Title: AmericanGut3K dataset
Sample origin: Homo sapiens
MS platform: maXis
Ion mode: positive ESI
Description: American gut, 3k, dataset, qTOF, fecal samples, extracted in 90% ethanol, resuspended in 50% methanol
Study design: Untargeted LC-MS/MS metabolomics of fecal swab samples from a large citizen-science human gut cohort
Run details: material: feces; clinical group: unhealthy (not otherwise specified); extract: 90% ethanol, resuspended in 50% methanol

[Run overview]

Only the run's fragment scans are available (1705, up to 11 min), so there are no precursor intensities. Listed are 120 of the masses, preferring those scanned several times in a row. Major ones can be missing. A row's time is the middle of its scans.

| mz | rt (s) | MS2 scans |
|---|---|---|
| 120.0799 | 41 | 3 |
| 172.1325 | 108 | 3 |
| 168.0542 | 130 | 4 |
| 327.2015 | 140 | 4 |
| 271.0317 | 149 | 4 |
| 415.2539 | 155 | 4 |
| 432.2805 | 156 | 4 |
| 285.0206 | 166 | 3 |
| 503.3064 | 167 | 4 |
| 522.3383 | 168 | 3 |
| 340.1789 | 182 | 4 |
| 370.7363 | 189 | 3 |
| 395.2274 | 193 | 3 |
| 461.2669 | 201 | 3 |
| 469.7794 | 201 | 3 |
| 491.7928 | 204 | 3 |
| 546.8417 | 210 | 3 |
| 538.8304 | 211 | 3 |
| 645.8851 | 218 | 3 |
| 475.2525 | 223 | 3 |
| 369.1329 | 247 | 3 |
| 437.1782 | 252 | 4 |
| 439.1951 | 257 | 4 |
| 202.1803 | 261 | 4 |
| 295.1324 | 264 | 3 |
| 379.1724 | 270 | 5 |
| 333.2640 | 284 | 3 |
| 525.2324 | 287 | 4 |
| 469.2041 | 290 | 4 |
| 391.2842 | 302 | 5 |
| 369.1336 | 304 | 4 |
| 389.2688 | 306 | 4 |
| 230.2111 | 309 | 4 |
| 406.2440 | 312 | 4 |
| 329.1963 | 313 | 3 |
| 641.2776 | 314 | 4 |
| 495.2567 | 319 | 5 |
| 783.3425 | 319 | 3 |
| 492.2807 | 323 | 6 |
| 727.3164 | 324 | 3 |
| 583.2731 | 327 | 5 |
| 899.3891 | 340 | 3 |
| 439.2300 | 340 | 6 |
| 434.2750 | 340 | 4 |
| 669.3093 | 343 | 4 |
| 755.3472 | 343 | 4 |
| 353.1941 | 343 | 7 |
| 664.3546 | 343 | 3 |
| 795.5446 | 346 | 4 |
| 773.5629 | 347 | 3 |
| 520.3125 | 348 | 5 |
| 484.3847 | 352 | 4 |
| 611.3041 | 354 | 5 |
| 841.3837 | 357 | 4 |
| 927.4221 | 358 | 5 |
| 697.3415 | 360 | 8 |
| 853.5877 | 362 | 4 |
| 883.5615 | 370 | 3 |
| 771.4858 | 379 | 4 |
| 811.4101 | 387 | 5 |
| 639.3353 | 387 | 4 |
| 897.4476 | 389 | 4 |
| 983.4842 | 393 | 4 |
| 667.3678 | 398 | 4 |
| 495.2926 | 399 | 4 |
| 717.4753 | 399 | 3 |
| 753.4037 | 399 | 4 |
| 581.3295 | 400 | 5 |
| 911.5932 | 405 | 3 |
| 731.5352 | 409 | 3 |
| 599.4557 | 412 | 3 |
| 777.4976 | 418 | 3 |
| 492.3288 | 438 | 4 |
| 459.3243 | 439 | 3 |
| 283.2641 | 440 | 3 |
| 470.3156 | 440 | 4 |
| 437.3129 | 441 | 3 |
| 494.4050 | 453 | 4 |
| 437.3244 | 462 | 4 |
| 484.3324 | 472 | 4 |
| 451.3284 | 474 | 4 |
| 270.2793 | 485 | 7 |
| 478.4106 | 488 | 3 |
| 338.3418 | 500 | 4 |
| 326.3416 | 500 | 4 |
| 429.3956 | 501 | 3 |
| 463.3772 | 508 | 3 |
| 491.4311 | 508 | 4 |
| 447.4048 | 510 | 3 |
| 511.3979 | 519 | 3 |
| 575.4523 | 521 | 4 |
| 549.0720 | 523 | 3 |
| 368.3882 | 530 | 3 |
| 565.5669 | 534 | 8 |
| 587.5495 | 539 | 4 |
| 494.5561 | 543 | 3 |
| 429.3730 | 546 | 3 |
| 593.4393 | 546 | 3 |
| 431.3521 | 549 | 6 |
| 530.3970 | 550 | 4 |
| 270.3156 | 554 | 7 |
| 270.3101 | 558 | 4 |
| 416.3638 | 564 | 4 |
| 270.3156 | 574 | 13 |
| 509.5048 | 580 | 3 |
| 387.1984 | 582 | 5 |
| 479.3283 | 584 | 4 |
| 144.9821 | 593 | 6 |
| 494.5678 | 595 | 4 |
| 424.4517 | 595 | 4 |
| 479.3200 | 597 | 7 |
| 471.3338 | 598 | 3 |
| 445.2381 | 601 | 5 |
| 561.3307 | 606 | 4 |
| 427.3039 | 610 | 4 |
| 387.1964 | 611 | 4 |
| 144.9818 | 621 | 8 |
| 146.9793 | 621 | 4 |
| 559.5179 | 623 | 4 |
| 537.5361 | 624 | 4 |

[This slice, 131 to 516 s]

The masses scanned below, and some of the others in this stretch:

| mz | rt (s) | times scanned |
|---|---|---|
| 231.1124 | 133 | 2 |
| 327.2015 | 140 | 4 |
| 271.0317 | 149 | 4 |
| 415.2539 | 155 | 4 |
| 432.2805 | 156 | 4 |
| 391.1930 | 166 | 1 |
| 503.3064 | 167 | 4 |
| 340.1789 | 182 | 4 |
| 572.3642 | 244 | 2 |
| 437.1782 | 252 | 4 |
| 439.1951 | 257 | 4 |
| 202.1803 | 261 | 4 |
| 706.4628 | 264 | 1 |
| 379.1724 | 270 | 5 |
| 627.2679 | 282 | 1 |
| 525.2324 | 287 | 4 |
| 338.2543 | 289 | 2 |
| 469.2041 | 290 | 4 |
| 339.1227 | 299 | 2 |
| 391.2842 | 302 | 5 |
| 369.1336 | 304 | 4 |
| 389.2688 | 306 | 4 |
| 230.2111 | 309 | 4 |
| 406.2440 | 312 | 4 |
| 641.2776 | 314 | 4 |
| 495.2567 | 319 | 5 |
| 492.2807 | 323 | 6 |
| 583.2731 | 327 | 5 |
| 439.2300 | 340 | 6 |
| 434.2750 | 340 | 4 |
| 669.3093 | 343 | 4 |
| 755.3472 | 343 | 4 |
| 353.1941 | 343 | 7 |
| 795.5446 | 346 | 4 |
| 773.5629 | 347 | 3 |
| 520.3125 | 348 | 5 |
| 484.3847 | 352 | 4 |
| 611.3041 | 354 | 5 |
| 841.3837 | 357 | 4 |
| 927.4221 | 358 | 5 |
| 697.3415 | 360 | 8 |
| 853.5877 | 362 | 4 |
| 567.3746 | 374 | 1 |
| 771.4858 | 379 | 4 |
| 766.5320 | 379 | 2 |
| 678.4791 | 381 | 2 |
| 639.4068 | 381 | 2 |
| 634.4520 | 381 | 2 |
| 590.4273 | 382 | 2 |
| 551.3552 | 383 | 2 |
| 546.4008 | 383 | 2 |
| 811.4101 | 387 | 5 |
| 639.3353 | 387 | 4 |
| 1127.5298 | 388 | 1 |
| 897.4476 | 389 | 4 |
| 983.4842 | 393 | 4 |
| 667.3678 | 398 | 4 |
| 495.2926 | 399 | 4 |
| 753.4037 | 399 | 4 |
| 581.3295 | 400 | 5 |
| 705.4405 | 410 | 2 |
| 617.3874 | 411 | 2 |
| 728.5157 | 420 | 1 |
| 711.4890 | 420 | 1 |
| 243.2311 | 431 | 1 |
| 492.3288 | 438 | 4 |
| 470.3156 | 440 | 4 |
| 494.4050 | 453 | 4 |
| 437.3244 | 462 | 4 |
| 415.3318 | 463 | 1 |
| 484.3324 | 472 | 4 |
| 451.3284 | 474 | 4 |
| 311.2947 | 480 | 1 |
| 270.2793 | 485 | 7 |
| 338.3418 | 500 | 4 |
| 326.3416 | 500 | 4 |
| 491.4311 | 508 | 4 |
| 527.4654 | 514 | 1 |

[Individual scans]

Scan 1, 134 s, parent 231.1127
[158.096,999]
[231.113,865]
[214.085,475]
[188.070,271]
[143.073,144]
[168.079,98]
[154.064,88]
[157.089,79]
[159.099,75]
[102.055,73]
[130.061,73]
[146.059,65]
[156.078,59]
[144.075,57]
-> Putatively Tetrahydroharman-3-carboxylic acid (C13H14N2O2, [M+H]+): CC1NC(C(=O)O)Cc2c1[nH]c1ccccc21 No standard was run, so an isomer is possible.
Peaks:
  m/z 102.055 C4H8NO2+
  m/z 143.073 C10H9N+•
  m/z 146.059 C9H8NO+
  m/z 158.096 C11H12N+
  m/z 188.070 C11H10NO2+
  m/z 214.085 C13H12NO2+
  m/z 231.113 C13H15N2O2+ precursor

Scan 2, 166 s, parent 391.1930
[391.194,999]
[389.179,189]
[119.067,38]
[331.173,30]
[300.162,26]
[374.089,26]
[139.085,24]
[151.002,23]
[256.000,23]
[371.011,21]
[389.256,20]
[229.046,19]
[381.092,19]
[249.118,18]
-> Tentative composition C16H32NaO9+. Another ion of the same compound would help confirm this.

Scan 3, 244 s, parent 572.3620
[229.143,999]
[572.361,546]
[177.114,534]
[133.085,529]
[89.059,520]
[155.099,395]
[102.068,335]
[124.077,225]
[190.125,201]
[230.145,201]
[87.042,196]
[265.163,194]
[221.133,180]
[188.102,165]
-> The ion is C26H54NO12+. Estimated probability 0.97.
Peaks:
  m/z 89.059 C4H9O2+
  m/z 133.085 C6H13O3+
  m/z 221.133 C17H17+
  m/z 229.143 C12H21O4+
  m/z 265.163 C12H25O6+
  m/z 572.361 C26H54NO12+ precursor

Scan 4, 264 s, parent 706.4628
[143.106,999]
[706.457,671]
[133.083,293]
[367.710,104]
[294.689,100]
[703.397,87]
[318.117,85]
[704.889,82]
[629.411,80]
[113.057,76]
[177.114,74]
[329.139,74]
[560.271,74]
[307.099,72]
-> Tentative composition C32H68NO15+. This scan alone may not settle the call. Estimated probability 0.78.
Peaks:
  m/z 143.106 C8H15O2+
  m/z 318.117 C13H20NO8+
  m/z 329.139 C19H21O5+
  m/z 629.411 C30H61O13+
  m/z 706.457 C32H68NO15+ precursor

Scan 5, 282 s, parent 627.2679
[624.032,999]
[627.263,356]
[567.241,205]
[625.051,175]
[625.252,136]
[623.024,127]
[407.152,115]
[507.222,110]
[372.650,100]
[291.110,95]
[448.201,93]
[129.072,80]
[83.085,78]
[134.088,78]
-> Low-mass fragments fit 83.085 C6H11+.

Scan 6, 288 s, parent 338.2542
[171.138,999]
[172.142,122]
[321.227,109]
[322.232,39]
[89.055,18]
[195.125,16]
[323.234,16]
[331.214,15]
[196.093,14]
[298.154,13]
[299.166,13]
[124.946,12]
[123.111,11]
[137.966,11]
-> The ion is C16H36NO6+. Another ion of the same compound would help confirm this. Estimated probability 0.98.
Peaks:
  m/z 171.138 C10H19O2+
  m/z 321.227 C16H33O6+

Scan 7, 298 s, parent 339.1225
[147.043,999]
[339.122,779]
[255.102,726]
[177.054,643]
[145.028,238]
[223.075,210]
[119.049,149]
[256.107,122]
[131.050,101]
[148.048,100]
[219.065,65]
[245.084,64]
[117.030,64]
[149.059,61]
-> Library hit: Demethoxycurcumin; C20H18O5; [M+H]+; c1(OC)cc(C=CC(=O)CC(=O)C=Cc2ccc(O)cc2)ccc1O.
Peaks:
  m/z 119.049 C8H7O+
  m/z 145.028 C9H5O2+
  m/z 147.043 C9H7O2+ coumaroyl acylium
  m/z 149.059 C9H9O2+
  m/z 177.054 C10H9O3+ feruloyl acylium
  m/z 219.065 C12H11O4+
  m/z 223.075 C15H11O2+
  m/z 255.102 C16H15O3+
  m/z 339.122 C20H19O5+ precursor

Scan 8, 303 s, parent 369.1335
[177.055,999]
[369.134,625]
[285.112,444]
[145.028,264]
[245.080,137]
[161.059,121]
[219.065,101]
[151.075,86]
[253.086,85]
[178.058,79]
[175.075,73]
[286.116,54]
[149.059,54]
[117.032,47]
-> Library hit: curcumin; C21H20O6; [M+H]+; O(C)c1cc(C=CC(=O)CC(=O)C=Cc2ccc(O)c(OC)c2)ccc1O. Alternative with the same formula: COc1ccc(C=CC(=O)CC(=O)C=Cc2cccc(O)c2OC)cc1O.
Peaks:
  m/z 145.028 C9H5O2+
  m/z 151.075 C9H11O2+
  m/z 161.059 C10H9O2+
  m/z 175.075 C11H11O2+
  m/z 177.055 C10H9O3+
  m/z 219.065 C12H11O4+
  m/z 245.080 C14H13O4+
  m/z 253.086 C16H13O3+
  m/z 285.112 C17H17O4+
  m/z 369.134 C21H21O6+ precursor

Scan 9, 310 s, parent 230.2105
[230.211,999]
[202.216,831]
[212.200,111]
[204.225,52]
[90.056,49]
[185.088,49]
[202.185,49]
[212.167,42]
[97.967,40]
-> C13H28NO2+; most likely C13H27NO2 as [M+H]+. No structure assigned. Estimated probability 0.95.
Peaks:
  m/z 90.056 C3H8NO2+
  m/z 202.216 C12H28NO+
  m/z 212.200 C13H26NO+
  m/z 230.211 C13H28NO2+ precursor

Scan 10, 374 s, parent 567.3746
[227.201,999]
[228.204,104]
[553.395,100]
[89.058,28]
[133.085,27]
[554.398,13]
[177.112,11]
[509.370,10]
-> [M+H]+ of C28H54O11; a weak lead is CCCCCCCCCCCC(=O)OCCOCCOCCOCCOCCOCCOCCOCC(=O)O or something close to it. Estimated probability 0.68.
Peaks:
  m/z 227.201 C14H27O2+

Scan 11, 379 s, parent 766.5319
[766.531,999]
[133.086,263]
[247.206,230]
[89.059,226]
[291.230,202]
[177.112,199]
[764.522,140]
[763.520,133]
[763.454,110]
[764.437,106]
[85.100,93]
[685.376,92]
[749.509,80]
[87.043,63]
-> The ion is C39H76NO13+. Estimated probability 0.93.
Peaks:
  m/z 85.100 C6H13+
  m/z 87.043 C4H7O2+
  m/z 89.059 C4H9O2+
  m/z 133.086 C6H13O3+
  m/z 247.206 C17H27O+
  m/z 291.230 C19H31O2+
  m/z 766.531 C39H76NO13+ precursor

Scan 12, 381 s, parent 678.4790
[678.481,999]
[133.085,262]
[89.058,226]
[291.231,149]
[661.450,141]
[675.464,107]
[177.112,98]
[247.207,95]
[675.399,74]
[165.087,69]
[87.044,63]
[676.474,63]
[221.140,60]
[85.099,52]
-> Tentative composition C35H68NO11+. This scan alone may not settle the call.

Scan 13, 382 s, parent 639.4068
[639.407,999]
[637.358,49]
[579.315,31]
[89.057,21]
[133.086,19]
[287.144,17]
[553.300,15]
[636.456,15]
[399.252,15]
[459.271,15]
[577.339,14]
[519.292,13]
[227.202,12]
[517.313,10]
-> Tentative composition C33H60NaO10+.

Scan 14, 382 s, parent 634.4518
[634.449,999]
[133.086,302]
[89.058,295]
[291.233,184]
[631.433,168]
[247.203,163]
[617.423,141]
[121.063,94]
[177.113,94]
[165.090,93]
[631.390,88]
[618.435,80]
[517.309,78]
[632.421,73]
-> The ion is C33H64NO10+.

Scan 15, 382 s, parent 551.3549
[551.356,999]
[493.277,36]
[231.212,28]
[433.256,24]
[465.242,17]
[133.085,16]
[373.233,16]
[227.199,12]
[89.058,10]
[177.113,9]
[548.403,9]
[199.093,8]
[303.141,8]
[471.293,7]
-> C29H52NaO8+; most likely C29H52O8 as [M+Na]+. No structure assigned. Another ion of the same compound would help confirm this. Estimated probability 0.85.
Peaks:
  m/z 199.093 C8H16NaO4+
  m/z 227.199 C14H27O2+
  m/z 231.212 C17H27+
  m/z 373.233 C21H34NaO4+
  m/z 433.256 C23H38NaO6+
  m/z 465.242 C23H38NaO8+
  m/z 493.277 C25H42NaO8+
  m/z 551.356 C29H52NaO8+ precursor

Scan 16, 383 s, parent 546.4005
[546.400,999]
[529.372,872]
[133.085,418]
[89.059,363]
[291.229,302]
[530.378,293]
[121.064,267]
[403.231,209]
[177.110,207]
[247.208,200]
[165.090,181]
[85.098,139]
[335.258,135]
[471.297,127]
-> Elutes with scan 15, and the two masses fit one molecule, C29H52O8, as [M+Na]+ there and [M+NH4]+ here. So this ion is probably C29H56NO8+.
Structure candidates for C29H52O8 [M+NH4]+, most likely first:
  0.21 CCCCCCC(C)(C)c1ccc(OCCOCCOCCOCCOCCOCCOCCO)cc1
  0.12 CCCCCCCCCc1ccc(OCCOCCOCCOCCOCCOCCOCCO)cc1
  0.67 other
Peaks:
  m/z 121.064 C8H9O+
  m/z 165.090 C10H13O2+
  m/z 403.231 C20H35O8+
  m/z 529.372 C29H53O8+
  m/z 546.400 C29H56NO8+ precursor

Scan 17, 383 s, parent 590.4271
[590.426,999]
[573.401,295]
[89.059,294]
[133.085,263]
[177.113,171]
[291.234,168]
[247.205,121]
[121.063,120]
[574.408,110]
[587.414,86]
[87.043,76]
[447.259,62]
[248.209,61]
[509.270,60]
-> [M+NH4]+ of C31H56O9; a weak lead is CCCCCCCCCc1ccc(OCCOCCOCCOCCOCCOCCOCCOCCO)cc1 or something close to it. This scan alone may not settle the call. Estimated probability 0.50.
Structure candidates for C31H56O9 [M+NH4]+, most likely first:
  0.38 CCCCCCCCCc1ccc(OCCOCCOCCOCCOCCOCCOCCOCCO)cc1
  0.18 CCCCCCC(C)(C)c1ccc(OCCOCCOCCOCCOCCOCCOCCOCCO)cc1
  0.04 CCCCCCCCCc1ccccc1OCCOCCOCCOCCOCCOCCOCCOCCO
  0.03 CCC(C)CCC(CC)c1ccc(OCCOCCOCCOCCOCCOCCOCCOCCO)cc1
  0.37 other
Peaks:
  m/z 247.205 C17H27O+
  m/z 447.259 C22H39O9+
  m/z 573.401 C31H57O9+
  m/z 590.426 C31H60NO9+ precursor

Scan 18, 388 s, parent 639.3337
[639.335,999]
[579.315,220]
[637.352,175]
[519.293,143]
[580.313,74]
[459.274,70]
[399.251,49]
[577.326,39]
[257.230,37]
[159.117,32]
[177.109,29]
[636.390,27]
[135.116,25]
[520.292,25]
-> Tentative composition C31H52NaO12+. This scan alone may not settle the call.

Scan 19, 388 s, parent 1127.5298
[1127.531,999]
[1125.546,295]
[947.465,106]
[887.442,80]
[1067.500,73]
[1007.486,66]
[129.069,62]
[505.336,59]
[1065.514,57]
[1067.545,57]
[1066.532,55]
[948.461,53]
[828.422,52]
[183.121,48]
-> Neutral losses: C6H12O6 to 947.465. Low-mass fragments fit 129.069 C10H9+.

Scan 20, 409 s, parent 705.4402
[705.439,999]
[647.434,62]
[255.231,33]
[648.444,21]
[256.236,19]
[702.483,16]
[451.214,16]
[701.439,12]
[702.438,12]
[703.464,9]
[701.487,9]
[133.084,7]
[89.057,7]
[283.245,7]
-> C34H66NaO13+; most likely C34H66O13 as [M+Na]+. No structure assigned. Estimated probability 0.91.
Structure candidates for C34H66O13 [M+Na]+, most likely first:
  0.22 CCCCCCCCCCCCCC(=O)OCCOCCOCCOCCOCCOCCOCCOCCOCCOCC(=O)O (in silico)
  0.78 other
Peaks:
  m/z 255.231 C16H31O2+
  m/z 705.439 C34H66NaO13+ precursor

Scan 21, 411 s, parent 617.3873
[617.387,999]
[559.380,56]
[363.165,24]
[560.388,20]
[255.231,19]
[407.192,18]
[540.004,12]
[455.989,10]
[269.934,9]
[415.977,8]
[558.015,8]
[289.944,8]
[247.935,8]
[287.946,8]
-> C30H58NaO11+; most likely C30H58O11 as [M+Na]+. No structure assigned. Estimated probability 0.91.
Structure candidates for C30H58O11 [M+Na]+, most likely first:
  0.18 CCCCCCCCCCCCCC(=O)OCCOCCOCCOCCOCCOCCOCCOCC(=O)O (in silico)
  0.82 other
Peaks:
  m/z 255.231 C16H31O2+
  m/z 363.165 C16H27O9+
  m/z 407.192 C18H31O10+
  m/z 617.387 C30H58NaO11+ precursor

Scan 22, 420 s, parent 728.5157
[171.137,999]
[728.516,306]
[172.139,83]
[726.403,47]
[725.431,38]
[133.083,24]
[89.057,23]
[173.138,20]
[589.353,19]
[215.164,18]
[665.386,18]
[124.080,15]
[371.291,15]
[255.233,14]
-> C36H74NO13+; most likely C36H70O13 as [M+NH4]+. No structure assigned. Another ion of the same compound would help confirm this. Estimated probability 0.74.
Peaks:
  m/z 171.137 C10H19O2+
  m/z 728.516 C36H74NO13+ precursor

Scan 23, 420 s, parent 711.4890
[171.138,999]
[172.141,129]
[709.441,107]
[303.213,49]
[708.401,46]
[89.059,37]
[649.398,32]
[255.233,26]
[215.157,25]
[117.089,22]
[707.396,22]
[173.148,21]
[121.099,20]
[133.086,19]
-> Elutes with scan 22, and together they fit one molecule, C36H70O13, as [M+NH4]+ there and [M+H]+ here. That would make the ion C36H71O13+.
Peaks:
  m/z 171.138 C10H19O2+

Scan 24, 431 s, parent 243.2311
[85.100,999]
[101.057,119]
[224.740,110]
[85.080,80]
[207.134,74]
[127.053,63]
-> Tentative composition C15H31O2+. Estimated probability 0.73.
Peaks:
  m/z 85.100 C6H13+

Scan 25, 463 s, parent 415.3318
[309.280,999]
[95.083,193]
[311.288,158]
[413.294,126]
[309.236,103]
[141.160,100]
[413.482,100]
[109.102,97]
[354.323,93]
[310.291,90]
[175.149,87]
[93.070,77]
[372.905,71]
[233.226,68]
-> Low-mass fragments fit 109.102 C8H13+, 93.070 C7H9+. Ranked ion formulas (unconfirmed): C26H43N2O2+ 0.25.

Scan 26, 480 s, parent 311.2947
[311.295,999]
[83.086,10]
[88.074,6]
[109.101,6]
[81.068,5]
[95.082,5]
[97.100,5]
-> The ion is C20H39O2+. Estimated probability 1.00.
Peaks:
  m/z 83.086 C6H11+
  m/z 97.100 C7H13+
  m/z 109.101 C8H13+
  m/z 311.295 C20H39O2+ precursor

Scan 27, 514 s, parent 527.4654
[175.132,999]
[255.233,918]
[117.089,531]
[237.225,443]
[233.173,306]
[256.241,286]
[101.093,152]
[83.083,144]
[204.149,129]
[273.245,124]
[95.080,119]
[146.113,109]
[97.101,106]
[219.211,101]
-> Tentative composition C32H63O5+.

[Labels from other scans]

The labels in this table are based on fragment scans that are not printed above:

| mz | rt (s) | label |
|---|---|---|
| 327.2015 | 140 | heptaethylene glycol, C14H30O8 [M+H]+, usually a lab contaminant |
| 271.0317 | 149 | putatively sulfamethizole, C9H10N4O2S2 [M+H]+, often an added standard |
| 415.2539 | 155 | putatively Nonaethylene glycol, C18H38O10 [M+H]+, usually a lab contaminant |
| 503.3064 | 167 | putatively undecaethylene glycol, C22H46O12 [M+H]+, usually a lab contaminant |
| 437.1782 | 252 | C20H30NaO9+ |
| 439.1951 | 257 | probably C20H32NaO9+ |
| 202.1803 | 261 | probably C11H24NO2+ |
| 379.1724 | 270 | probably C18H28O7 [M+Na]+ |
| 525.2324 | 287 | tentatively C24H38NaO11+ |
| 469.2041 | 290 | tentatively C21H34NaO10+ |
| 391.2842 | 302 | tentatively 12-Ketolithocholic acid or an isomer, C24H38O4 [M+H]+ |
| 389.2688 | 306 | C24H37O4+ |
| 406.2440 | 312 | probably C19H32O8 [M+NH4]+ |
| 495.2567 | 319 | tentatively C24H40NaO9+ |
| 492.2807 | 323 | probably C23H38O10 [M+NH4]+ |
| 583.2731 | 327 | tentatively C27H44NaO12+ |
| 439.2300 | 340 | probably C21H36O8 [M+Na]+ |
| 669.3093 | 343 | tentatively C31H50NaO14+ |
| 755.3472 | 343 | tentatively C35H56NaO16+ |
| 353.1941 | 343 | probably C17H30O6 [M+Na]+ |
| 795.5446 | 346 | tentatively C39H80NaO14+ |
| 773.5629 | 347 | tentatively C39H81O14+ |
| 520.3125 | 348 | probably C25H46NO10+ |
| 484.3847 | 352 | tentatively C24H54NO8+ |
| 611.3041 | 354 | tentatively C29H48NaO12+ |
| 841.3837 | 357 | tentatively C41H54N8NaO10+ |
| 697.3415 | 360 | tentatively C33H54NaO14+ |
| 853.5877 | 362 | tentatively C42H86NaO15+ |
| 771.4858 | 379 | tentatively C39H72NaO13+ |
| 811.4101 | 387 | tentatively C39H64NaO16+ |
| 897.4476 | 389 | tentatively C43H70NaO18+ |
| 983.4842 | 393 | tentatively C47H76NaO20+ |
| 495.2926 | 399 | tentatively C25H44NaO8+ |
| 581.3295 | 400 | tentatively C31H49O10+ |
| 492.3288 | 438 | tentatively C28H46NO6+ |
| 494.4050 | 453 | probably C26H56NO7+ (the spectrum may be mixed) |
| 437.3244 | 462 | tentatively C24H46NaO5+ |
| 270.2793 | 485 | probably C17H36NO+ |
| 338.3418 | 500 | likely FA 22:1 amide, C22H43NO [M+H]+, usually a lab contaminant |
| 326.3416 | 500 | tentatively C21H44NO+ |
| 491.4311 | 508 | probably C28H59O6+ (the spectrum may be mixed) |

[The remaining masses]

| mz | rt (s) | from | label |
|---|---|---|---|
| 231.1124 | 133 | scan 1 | putatively Tetrahydroharman-3-carboxylic acid, C13H14N2O2 [M+H]+ |
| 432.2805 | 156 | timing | probably [M+NH4]+ of the molecule that gives 415.2539 (putatively Nonaethylene glycol), usually a lab contaminant |
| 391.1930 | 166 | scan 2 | tentatively C16H32NaO9+ |
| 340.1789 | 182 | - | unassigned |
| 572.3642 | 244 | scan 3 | C26H54NO12+ |
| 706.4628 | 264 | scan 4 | tentatively C32H68NO15+ |
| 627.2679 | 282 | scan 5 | unassigned |
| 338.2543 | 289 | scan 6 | probably C16H36NO6+ |
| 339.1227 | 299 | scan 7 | putatively Demethoxycurcumin, C20H18O5 [M+H]+ |
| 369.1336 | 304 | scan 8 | putatively curcumin or an isomer, C21H20O6 [M+H]+ |
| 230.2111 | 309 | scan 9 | probably C13H27NO2 [M+H]+ |
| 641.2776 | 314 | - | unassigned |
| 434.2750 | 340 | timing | probably [M+NH4]+ of the molecule that gives 439.2300 (C21H36O8) |
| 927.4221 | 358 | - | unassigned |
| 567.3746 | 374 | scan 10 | tentatively CCCCCCCCCCCC(=O)OCCOCCOCCOCCOCCOCCOCCOCC(=O)O or an isomer, C28H54O11 [M+H]+, usually a lab contaminant |
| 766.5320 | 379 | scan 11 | C39H76NO13+, in a PEG-type series, so probably a contaminant |
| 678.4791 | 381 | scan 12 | tentatively C35H68NO11+, in a PEG-type series, so probably a contaminant |
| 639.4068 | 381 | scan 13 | tentatively C33H60NaO10+ |
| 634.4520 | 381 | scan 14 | probably C33H64NO10+, in a PEG-type series, so probably a contaminant |
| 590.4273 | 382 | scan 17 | tentatively CCCCCCCCCc1ccc(OCCOCCOCCOCCOCCOCCOCCOCCO)cc1 or an isomer, C31H56O9 [M+NH4]+, usually a lab contaminant |
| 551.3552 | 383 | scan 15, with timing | probably [M+Na]+ of the molecule that gives 546.4008 (C29H52O8), in a PEG-type series, so probably a contaminant |
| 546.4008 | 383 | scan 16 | probably C29H52O8 [M+NH4]+, in a PEG-type series, so probably a contaminant |
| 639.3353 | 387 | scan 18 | tentatively C31H52NaO12+ |
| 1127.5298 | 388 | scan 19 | unassigned |
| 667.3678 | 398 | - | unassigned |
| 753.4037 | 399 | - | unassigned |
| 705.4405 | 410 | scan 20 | probably C34H66O13 [M+Na]+ |
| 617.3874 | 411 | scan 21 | probably C30H58O11 [M+Na]+ |
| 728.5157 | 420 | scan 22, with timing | probably [M+NH4]+ of the molecule that gives 711.4890 (C36H70O13) |
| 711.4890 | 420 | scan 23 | probably C36H70O13 [M+H]+ |
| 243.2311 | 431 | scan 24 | tentatively C15H31O2+ |
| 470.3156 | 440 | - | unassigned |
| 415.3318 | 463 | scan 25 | unassigned |
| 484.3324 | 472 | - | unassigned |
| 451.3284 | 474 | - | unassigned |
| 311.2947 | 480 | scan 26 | C20H39O2+ |
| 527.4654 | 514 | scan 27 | tentatively C32H63O5+ |

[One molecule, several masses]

- At 155 s, 2 masses probably come from one molecule, putatively Nonaethylene glycol (C18H38O10), usually a lab contaminant: 415.2539 [M+H]+ and 432.2805 [M+NH4]+.
- At 340 s, 2 masses probably come from one molecule, C21H36O8: 439.2300 [M+Na]+ and 434.2750 [M+NH4]+.
- At 383 s, 2 masses probably come from one molecule, C29H52O8, in a PEG-type series, so probably a contaminant: 546.4008 [M+NH4]+ and 551.3552 [M+Na]+.
- At 420 s, 2 masses probably come from one molecule, C36H70O13: 711.4890 [M+H]+ and 728.5157 [M+NH4]+.